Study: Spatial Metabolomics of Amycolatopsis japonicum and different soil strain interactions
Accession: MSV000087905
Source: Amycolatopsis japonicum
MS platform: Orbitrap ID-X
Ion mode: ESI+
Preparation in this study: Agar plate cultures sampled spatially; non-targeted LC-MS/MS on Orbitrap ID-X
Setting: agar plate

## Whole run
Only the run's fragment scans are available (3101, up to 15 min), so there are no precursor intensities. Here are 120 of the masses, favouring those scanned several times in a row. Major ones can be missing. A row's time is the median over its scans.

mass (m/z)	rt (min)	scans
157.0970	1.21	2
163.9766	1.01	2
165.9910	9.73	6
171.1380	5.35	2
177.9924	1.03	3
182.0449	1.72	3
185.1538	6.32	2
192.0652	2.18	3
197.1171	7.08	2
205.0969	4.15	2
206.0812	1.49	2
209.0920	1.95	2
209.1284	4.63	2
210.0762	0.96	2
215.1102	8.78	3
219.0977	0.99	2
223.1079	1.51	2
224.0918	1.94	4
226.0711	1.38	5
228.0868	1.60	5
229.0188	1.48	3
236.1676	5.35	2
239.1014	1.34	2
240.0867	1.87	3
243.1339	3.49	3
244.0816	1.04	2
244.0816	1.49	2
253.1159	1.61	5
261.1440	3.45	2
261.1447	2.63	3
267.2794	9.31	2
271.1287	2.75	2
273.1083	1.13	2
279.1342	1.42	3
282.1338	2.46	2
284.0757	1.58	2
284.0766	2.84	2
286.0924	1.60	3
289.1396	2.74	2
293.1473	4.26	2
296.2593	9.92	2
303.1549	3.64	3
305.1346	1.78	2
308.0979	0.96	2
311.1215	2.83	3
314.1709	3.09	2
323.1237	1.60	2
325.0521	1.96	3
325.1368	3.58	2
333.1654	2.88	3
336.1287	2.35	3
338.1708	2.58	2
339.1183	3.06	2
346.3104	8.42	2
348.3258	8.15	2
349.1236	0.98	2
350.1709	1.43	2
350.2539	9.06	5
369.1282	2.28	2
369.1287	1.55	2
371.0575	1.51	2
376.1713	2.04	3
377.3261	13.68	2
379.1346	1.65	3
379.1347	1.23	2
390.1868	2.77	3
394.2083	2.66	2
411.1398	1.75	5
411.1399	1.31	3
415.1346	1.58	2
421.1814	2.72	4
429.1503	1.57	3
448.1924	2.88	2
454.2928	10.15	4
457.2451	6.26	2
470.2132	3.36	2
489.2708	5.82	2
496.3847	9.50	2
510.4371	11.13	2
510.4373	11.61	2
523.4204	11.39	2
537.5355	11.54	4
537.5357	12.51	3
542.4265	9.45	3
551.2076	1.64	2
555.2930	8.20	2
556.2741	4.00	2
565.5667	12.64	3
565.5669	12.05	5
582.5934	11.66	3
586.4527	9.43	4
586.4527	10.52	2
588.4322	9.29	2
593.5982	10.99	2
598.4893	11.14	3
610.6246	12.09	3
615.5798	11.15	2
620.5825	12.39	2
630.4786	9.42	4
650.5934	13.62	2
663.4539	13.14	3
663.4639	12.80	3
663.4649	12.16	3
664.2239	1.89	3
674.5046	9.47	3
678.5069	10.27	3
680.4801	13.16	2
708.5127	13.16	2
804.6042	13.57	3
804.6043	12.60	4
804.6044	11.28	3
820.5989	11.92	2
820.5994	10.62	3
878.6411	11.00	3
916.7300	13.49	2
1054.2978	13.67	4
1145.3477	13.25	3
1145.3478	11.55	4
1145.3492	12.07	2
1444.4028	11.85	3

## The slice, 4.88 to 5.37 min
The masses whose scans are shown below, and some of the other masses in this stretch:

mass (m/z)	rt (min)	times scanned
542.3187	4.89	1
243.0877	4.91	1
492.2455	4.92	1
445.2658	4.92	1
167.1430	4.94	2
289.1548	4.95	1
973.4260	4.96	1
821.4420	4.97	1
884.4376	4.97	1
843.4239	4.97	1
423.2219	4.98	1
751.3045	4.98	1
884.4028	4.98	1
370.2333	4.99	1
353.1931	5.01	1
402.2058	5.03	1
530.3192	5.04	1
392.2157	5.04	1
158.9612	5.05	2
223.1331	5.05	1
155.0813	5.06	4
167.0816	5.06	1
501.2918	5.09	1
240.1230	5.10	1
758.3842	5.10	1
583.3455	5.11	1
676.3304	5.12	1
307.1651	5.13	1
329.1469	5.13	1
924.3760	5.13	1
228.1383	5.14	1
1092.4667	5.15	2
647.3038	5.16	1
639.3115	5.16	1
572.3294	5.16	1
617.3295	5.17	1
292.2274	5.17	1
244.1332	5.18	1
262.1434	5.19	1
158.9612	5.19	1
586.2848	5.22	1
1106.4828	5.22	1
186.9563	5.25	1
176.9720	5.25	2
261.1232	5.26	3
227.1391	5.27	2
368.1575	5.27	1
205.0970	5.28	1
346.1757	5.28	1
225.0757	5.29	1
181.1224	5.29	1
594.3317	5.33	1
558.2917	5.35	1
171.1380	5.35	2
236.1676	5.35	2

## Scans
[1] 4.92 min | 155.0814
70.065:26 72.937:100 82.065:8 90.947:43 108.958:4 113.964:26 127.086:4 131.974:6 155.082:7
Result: Tentative composition C7H11N2O2+. Much of the strong signal is not assigned to this ion.

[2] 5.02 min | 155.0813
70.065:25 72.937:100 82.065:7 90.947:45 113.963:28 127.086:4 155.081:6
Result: Tentative composition C7H11N2O2+. Much of the strong signal is not assigned to this ion.

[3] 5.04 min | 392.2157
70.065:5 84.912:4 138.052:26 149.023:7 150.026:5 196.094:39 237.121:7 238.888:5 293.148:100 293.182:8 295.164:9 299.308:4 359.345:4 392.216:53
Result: C18H31N3NaO5+; most likely C18H31N3O5 as [M+Na]+. No structure assigned. This ion alone may not settle the call.
Peaks: 70.065 C4H8N+; 138.052 C5H9NNaO2+; 149.023 C8H5O3+; 150.026 C4H5N3NaO2+; 196.094 C8H15NNaO3+ (C10H16N2O2 lost); 237.121 C10H18N2NaO3+ (C8H13NO2 lost); 293.148 C13H22N2NaO4+ (C5H9NO lost); 293.182 C14H26N2NaO3+ (C4H5NO2 lost); 295.164 C15H23N2O4+ (C3H8NNaO lost); 392.216 C18H31N3NaO5+ (precursor)

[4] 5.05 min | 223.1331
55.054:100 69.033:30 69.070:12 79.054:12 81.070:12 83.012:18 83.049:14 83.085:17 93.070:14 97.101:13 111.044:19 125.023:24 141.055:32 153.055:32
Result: Composition C13H19O3+; not identified further.
Peaks: 55.054 C4H7+ (C9H12O3 lost); 69.033 C4H5O+ (C9H14O2 lost); 69.070 C5H9+ (C8H10O3 lost); 79.054 C6H7+ (C7H12O3 lost); 81.070 C6H9+ (C7H10O3 lost); 83.012 C4H3O2+ (C9H16O lost); 83.049 C5H7O+ (C8H12O2 lost); 83.085 C6H11+ (C7H8O3 lost); 93.070 C7H9+ (C6H10O3 lost); 97.101 C7H13+ (C6H6O3 lost); 111.044 C6H7O2+ (C7H12O lost); 125.023 C6H5O3+ (C7H14 lost); 141.055 C7H9O3+ (C6H10 lost); 153.055 C8H9O3+ (C5H10 lost)

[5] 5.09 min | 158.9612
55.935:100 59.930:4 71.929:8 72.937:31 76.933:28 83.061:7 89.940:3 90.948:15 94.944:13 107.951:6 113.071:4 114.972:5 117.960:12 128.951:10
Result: Likely inorganic or metal-containing ion.

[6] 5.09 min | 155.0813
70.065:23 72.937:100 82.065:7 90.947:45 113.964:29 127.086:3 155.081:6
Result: Tentative composition C7H11N2O2+. Much of the strong signal is not assigned to this ion.

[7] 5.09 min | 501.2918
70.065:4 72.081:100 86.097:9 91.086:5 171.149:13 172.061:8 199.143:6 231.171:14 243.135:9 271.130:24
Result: By mass alone: 171.149 C9H19N2O+, 86.097 C5H12N+, 72.081 C4H10N+. No confident formula. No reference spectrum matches.

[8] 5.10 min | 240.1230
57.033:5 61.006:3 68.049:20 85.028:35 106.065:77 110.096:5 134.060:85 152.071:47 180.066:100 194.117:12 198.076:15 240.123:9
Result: C12H18NO4+; most likely C12H17NO4 as [M+H]+. No structure assigned.
Peaks: 57.033 C3H5O+ (C9H13NO3 lost); 68.049 C4H6N+ (C8H12O4 lost); 85.028 C4H5O2+ (C8H13NO2 lost); 106.065 C7H8N+ (C5H10O4 lost); 110.096 C7H12N+ (C5H6O4 lost); 134.060 C8H8NO+ (C4H10O3 lost); 152.071 C8H10NO2+ (C4H8O2 lost); 180.066 C9H10NO3+ (C3H8O lost); 194.117 C11H16NO2+ (CH2O2 lost); 198.076 C9H12NO4+ (C3H6 lost); 240.123 C12H18NO4+ (precursor)

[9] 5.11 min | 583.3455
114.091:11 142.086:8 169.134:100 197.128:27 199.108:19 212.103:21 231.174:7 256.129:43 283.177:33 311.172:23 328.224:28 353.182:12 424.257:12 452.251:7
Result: C27H47N6O8+; most likely C27H46N6O8 as [M+H]+. No structure assigned. Likely class: Polypeptides.
Peaks: 114.091 C6H12NO+; 142.086 C7H12NO2+; 169.134 C9H17N2O+; 197.128 C10H17N2O2+; 199.108 C9H15N2O3+; 212.103 C9H14N3O3+; 231.174 C16H23O+; 256.129 C11H18N3O4+; 283.177 C15H25NO4+•; 424.257 C22H36N2O6+•

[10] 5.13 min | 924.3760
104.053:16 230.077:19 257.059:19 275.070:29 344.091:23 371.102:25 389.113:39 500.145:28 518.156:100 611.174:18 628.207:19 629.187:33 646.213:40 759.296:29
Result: No confident formula. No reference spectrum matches.

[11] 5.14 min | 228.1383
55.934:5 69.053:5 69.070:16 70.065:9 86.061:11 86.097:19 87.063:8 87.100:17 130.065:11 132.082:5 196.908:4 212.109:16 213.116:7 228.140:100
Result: By mass alone: 130.065 C9H8N+, 70.065 C4H8N+, 69.070 C5H9+. Possible markers: 130.065 (indole methylene), 70.065 (proline immonium). No confident formula. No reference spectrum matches.

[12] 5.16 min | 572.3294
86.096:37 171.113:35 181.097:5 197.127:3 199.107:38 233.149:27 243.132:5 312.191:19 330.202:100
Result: C26H46N5O9+; most likely C26H45N5O9 as [M+H]+. No structure assigned.
Peaks: 86.096 C5H12N+; 171.113 C8H15N2O2+; 181.097 C9H13N2O2+; 199.107 C9H15N2O3+; 233.149 C10H21N2O4+; 312.191 C15H26N3O4+; 330.202 C15H28N3O5+

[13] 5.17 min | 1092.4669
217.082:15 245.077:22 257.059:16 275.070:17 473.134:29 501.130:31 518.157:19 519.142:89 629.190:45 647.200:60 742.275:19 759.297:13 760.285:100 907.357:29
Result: No confident formula. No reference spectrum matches.

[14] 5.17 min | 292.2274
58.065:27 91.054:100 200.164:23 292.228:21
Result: C18H30NO2+; most likely C18H30NO2 as [M]+. No structure assigned.
Peaks: 58.065 C3H8N+; 91.054 C7H7+; 200.164 C11H22NO2+ (C7H8 lost); 292.228 C18H30NO2+ (precursor)
Chance of each structure for C18H30NO2 [M]+: C[N+](C)(CCCCCCCCC(=O)O)Cc1ccccc1 (in silico) (0.13); other (0.87)

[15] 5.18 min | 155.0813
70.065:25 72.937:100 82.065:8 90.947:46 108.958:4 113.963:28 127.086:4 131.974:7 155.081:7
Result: Tentative composition C7H11N2O2+. Much of the strong signal is not assigned to this ion.

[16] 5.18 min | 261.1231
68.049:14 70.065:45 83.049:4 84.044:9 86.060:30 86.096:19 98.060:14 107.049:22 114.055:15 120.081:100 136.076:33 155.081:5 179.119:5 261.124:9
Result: Composition C14H17N2O3+; not identified further.
Peaks: 68.049 C4H6N+ (C10H11NO3 lost); 70.065 C4H8N+ (C10H9NO3 lost); 83.049 C5H7O+ (C9H10N2O2 lost); 84.044 C4H6NO+ (C10H11NO2 lost); 86.060 C4H8NO+ (C10H9NO2 lost); 86.096 C5H12N+ (C9H5NO3 lost); 98.060 C5H8NO+ (C9H9NO2 lost); 107.049 C7H7O+ (C7H10N2O2 lost); 114.055 C5H8NO2+ (C9H9NO lost); 120.081 C8H10N+ (C6H7NO3 lost); 136.076 C8H10NO+ (C6H7NO2 lost); 155.081 C7H11N2O2+ (C7H6O lost); 261.124 C14H17N2O3+ (precursor)

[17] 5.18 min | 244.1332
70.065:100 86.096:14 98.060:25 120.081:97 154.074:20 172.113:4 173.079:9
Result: Composition C15H18NO2+; not identified further.
Peaks: 70.065 C4H8N+ (C11H10O2 lost); 86.096 C5H12N+ (C10H6O2 lost); 98.060 C5H8NO+ (C10H10O lost); 120.081 C8H10N+ (C7H8O2 lost)

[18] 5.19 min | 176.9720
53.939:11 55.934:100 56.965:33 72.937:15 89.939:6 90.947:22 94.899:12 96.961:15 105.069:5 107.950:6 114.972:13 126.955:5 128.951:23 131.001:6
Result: Likely inorganic or metal-containing ion.

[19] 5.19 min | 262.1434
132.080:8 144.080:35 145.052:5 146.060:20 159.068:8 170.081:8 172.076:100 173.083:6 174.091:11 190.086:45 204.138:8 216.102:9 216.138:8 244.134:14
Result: C15H20NO3+; most likely C15H19NO3 as [M+H]+. No structure assigned.
Peaks: 132.080 C9H10N+ (C6H10O3 lost); 144.080 C10H10N+ (C5H10O3 lost); 146.060 C9H8NO+ (C6H12O2 lost); 170.081 C8H12NO3+ (C7H8 lost); 172.076 C11H10NO+ (C4H10O2 lost); 174.091 C11H12NO+ (C4H8O2 lost); 190.086 C11H12NO2+ (C4H8O lost); 204.138 C13H18NO+ (C2H2O2 lost); 216.102 C13H14NO2+ (C2H6O lost); 216.138 C14H18NO+ (CH2O2 lost); 244.134 C15H18NO2+ (H2O lost)

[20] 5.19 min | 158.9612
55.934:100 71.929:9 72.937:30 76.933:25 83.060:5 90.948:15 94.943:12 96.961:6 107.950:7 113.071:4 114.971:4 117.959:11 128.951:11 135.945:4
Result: Likely inorganic or metal-containing ion.

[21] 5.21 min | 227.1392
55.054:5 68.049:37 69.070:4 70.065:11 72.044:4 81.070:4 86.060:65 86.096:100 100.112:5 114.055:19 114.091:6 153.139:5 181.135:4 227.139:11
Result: C11H18N2O3, [M+H]+: cyclo(L-Leu-L-4-Hyp) or an isomer (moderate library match). CC(C)CC1NC(=O)C2CC(O)CN2C1=O.
Peaks: 68.049 C4H6N+ (C7H13NO3 lost); 69.070 C5H9+ (C6H10N2O3 lost); 70.065 C4H8N+ (C7H11NO3 lost); 72.044 C3H6NO+ (C8H13NO2 lost); 81.070 C6H9+ (C5H10N2O3 lost); 86.060 C4H8NO+ (C7H11NO2 lost); 86.096 C5H12N+ (C6H7NO3 lost); 114.055 C5H8NO2+ (C6H11NO lost); 114.091 C6H12NO+ (C5H7NO2 lost); 153.139 C9H17N2+ (C2H2O3 lost); 227.139 C11H19N2O3+ (precursor)

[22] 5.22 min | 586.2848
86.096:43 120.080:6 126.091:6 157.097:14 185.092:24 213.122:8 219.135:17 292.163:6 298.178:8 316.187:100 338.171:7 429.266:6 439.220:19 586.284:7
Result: By mass alone: 157.097 C7H13N2O2+, 126.091 C7H12NO+, 120.080 C8H10N+, 86.096 C5H12N+. Possible markers: 86.096 (leucine or isoleucine immonium). No confident formula. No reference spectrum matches.

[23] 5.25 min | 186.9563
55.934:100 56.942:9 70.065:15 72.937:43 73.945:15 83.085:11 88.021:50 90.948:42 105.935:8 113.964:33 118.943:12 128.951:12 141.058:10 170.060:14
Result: Likely inorganic or metal-containing ion.

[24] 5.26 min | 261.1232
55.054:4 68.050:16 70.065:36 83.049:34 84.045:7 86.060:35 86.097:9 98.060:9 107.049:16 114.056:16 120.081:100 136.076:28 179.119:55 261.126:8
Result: C14H17N2O3+; most likely C14H16N2O3 as [M+H]+. No structure assigned.
Peaks: 68.050 C4H6N+ (C10H11NO3 lost); 70.065 C4H8N+ (C10H9NO3 lost); 83.049 C5H7O+ (C9H10N2O2 lost); 84.045 C4H6NO+ (C10H11NO2 lost); 86.060 C4H8NO+ (C10H9NO2 lost); 86.097 C5H12N+ (C9H5NO3 lost); 98.060 C5H8NO+ (C9H9NO2 lost); 107.049 C7H7O+ (C7H10N2O2 lost); 114.056 C5H8NO2+ (C9H9NO lost); 120.081 C8H10N+ (C6H7NO3 lost); 136.076 C8H10NO+ (C6H7NO2 lost); 261.126 C14H17N2O3+ (precursor)

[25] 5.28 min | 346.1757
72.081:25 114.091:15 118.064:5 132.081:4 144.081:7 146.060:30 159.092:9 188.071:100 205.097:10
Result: C18H24N3O4+; most likely C18H23N3O4 as [M+H]+. No structure assigned. Likely class: Carboxylic acids and derivatives.
Peaks: 72.081 C4H10N+; 114.091 C6H12NO+; 118.064 C8H8N+; 132.081 C9H10N+; 144.081 C10H10N+; 146.060 C9H8NO+; 159.092 C10H11N2+ (C8H13NO4 lost); 188.071 C11H10NO2+ (C7H14N2O2 lost); 205.097 C11H13N2O2+ (C7H11NO2 lost)
Chance of each structure for C18H23N3O4 [M+H]+: CC(=O)NC(C(=O)NC(Cc1c[nH]c2ccccc12)C(=O)O)C(C)C (in silico) (0.16); other (0.84)

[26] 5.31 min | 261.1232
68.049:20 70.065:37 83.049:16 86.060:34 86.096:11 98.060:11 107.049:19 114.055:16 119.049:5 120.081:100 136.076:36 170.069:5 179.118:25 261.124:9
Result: Composition C14H17N2O3+; not identified further.
Peaks: 68.049 C4H6N+ (C10H11NO3 lost); 70.065 C4H8N+ (C10H9NO3 lost); 83.049 C5H7O+ (C9H10N2O2 lost); 86.060 C4H8NO+ (C10H9NO2 lost); 86.096 C5H12N+ (C9H5NO3 lost); 98.060 C5H8NO+ (C9H9NO2 lost); 107.049 C7H7O+ (C7H10N2O2 lost); 114.055 C5H8NO2+ (C9H9NO lost); 119.049 C8H7O+ (C6H10N2O2 lost); 120.081 C8H10N+ (C6H7NO3 lost); 136.076 C8H10NO+ (C6H7NO2 lost); 179.118 C10H15N2O+ (C4H2O2 lost); 261.124 C14H17N2O3+ (precursor)

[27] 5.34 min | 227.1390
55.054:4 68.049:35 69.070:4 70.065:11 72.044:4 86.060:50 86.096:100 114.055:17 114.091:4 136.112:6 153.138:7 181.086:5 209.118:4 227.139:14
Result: Tentative: cyclo(L-Leu-L-4-Hyp) (C11H18N2O3, [M+H]+), C1C(O)CN2C(=O)C(CC(C)C)NC(=O)C12, or a close isomer.
Peaks: 68.049 C4H6N+ (C7H13NO3 lost); 69.070 C5H9+ (C6H10N2O3 lost); 70.065 C4H8N+ (C7H11NO3 lost); 72.044 C3H6NO+ (C8H13NO2 lost); 86.060 C4H8NO+ (C7H11NO2 lost); 86.096 C5H12N+ (C6H7NO3 lost); 114.055 C5H8NO2+ (C6H11NO lost); 114.091 C6H12NO+ (C5H7NO2 lost); 136.112 C9H14N+ (C2H5NO3 lost); 153.138 C9H17N2+ (C2H2O3 lost); 227.139 C11H19N2O3+ (precursor)

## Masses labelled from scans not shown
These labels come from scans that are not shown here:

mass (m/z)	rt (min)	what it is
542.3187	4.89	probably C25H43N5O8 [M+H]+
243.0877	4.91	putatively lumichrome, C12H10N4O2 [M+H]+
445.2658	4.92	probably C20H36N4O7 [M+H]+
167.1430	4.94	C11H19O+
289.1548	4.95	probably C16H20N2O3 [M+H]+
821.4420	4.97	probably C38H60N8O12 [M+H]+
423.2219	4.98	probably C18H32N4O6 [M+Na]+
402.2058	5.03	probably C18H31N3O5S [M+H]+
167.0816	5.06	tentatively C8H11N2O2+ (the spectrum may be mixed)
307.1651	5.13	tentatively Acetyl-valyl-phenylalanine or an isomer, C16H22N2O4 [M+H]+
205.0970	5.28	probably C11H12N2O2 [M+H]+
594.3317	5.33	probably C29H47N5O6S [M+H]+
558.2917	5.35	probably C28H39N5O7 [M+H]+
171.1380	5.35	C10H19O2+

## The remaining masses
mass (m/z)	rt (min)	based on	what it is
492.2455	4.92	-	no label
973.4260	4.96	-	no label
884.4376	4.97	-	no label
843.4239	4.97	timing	probably [M+Na]+ of the molecule that gives 821.4420 (C38H60N8O12)
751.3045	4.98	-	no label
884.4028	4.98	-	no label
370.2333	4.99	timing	probably [M+H]+ of the molecule that gives 392.2157 (C18H31N3O5)
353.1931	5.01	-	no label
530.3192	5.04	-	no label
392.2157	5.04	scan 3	probably C18H31N3O5 [M+Na]+
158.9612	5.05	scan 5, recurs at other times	probably an inorganic or metal-containing ion (perhaps background, or a peak's tail)
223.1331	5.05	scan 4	C13H19O3+
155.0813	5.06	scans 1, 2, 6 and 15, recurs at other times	tentatively C7H11N2O2+ (the spectrum may be mixed) (perhaps background, or a peak's tail)
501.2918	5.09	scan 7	no label
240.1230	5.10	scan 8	probably C12H17NO4 [M+H]+
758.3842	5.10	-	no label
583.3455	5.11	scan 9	probably C27H46N6O8 [M+H]+
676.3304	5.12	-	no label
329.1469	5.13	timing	probably [M+Na]+ of the molecule that gives 307.1651 (tentatively Acetyl-valyl-phenylalanine or an isomer)
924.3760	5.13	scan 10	no label
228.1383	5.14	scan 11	no label
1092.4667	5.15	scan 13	no label
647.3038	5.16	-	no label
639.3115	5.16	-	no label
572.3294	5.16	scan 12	probably C26H45N5O9 [M+H]+
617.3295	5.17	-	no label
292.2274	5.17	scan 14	probably C18H30NO2 [M]+
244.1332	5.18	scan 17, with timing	probably [M+H-H2O]+ of the molecule that gives 262.1434 (C15H19NO3)
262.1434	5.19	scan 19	probably C15H19NO3 [M+H]+
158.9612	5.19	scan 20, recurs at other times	probably an inorganic or metal-containing ion (perhaps background, or a peak's tail)
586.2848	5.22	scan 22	no label
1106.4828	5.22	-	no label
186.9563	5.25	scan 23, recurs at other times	probably an inorganic or metal-containing ion (perhaps background, or a peak's tail)
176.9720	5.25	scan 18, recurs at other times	probably an inorganic or metal-containing ion (perhaps background, or a peak's tail)
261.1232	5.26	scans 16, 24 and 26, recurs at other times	probably C14H16N2O3 [M+H]+ (perhaps background, or a peak's tail)
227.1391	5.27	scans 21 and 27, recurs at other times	tentatively cyclo(L-Leu-L-4-Hyp) or an isomer, C11H18N2O3 [M+H]+ (perhaps background, or a peak's tail)
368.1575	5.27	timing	probably [M+Na]+ of the molecule that gives 346.1757 (C18H23N3O4)
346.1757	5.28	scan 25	probably C18H23N3O4 [M+H]+
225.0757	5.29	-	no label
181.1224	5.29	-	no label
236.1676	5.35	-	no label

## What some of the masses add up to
- At 4.97 min, 2 masses probably come from one molecule, C38H60N8O12: 821.4420 [M+H]+ and 843.4239 [M+Na]+.
- At 5.04 min, 2 masses probably come from one molecule, C18H31N3O5: 392.2157 [M+Na]+ and 370.2333 [M+H]+.
- At 5.13 min, 2 masses probably come from one molecule, tentatively Acetyl-valyl-phenylalanine or an isomer (C16H22N2O4): 307.1651 [M+H]+ and 329.1469 [M+Na]+.
- At 5.19 min, 2 masses probably come from one molecule, C15H19NO3: 262.1434 [M+H]+ and 244.1332 [M+H-H2O]+.
- At 5.28 min, 2 masses probably come from one molecule, C18H23N3O4: 346.1757 [M+H]+ and 368.1575 [M+Na]+.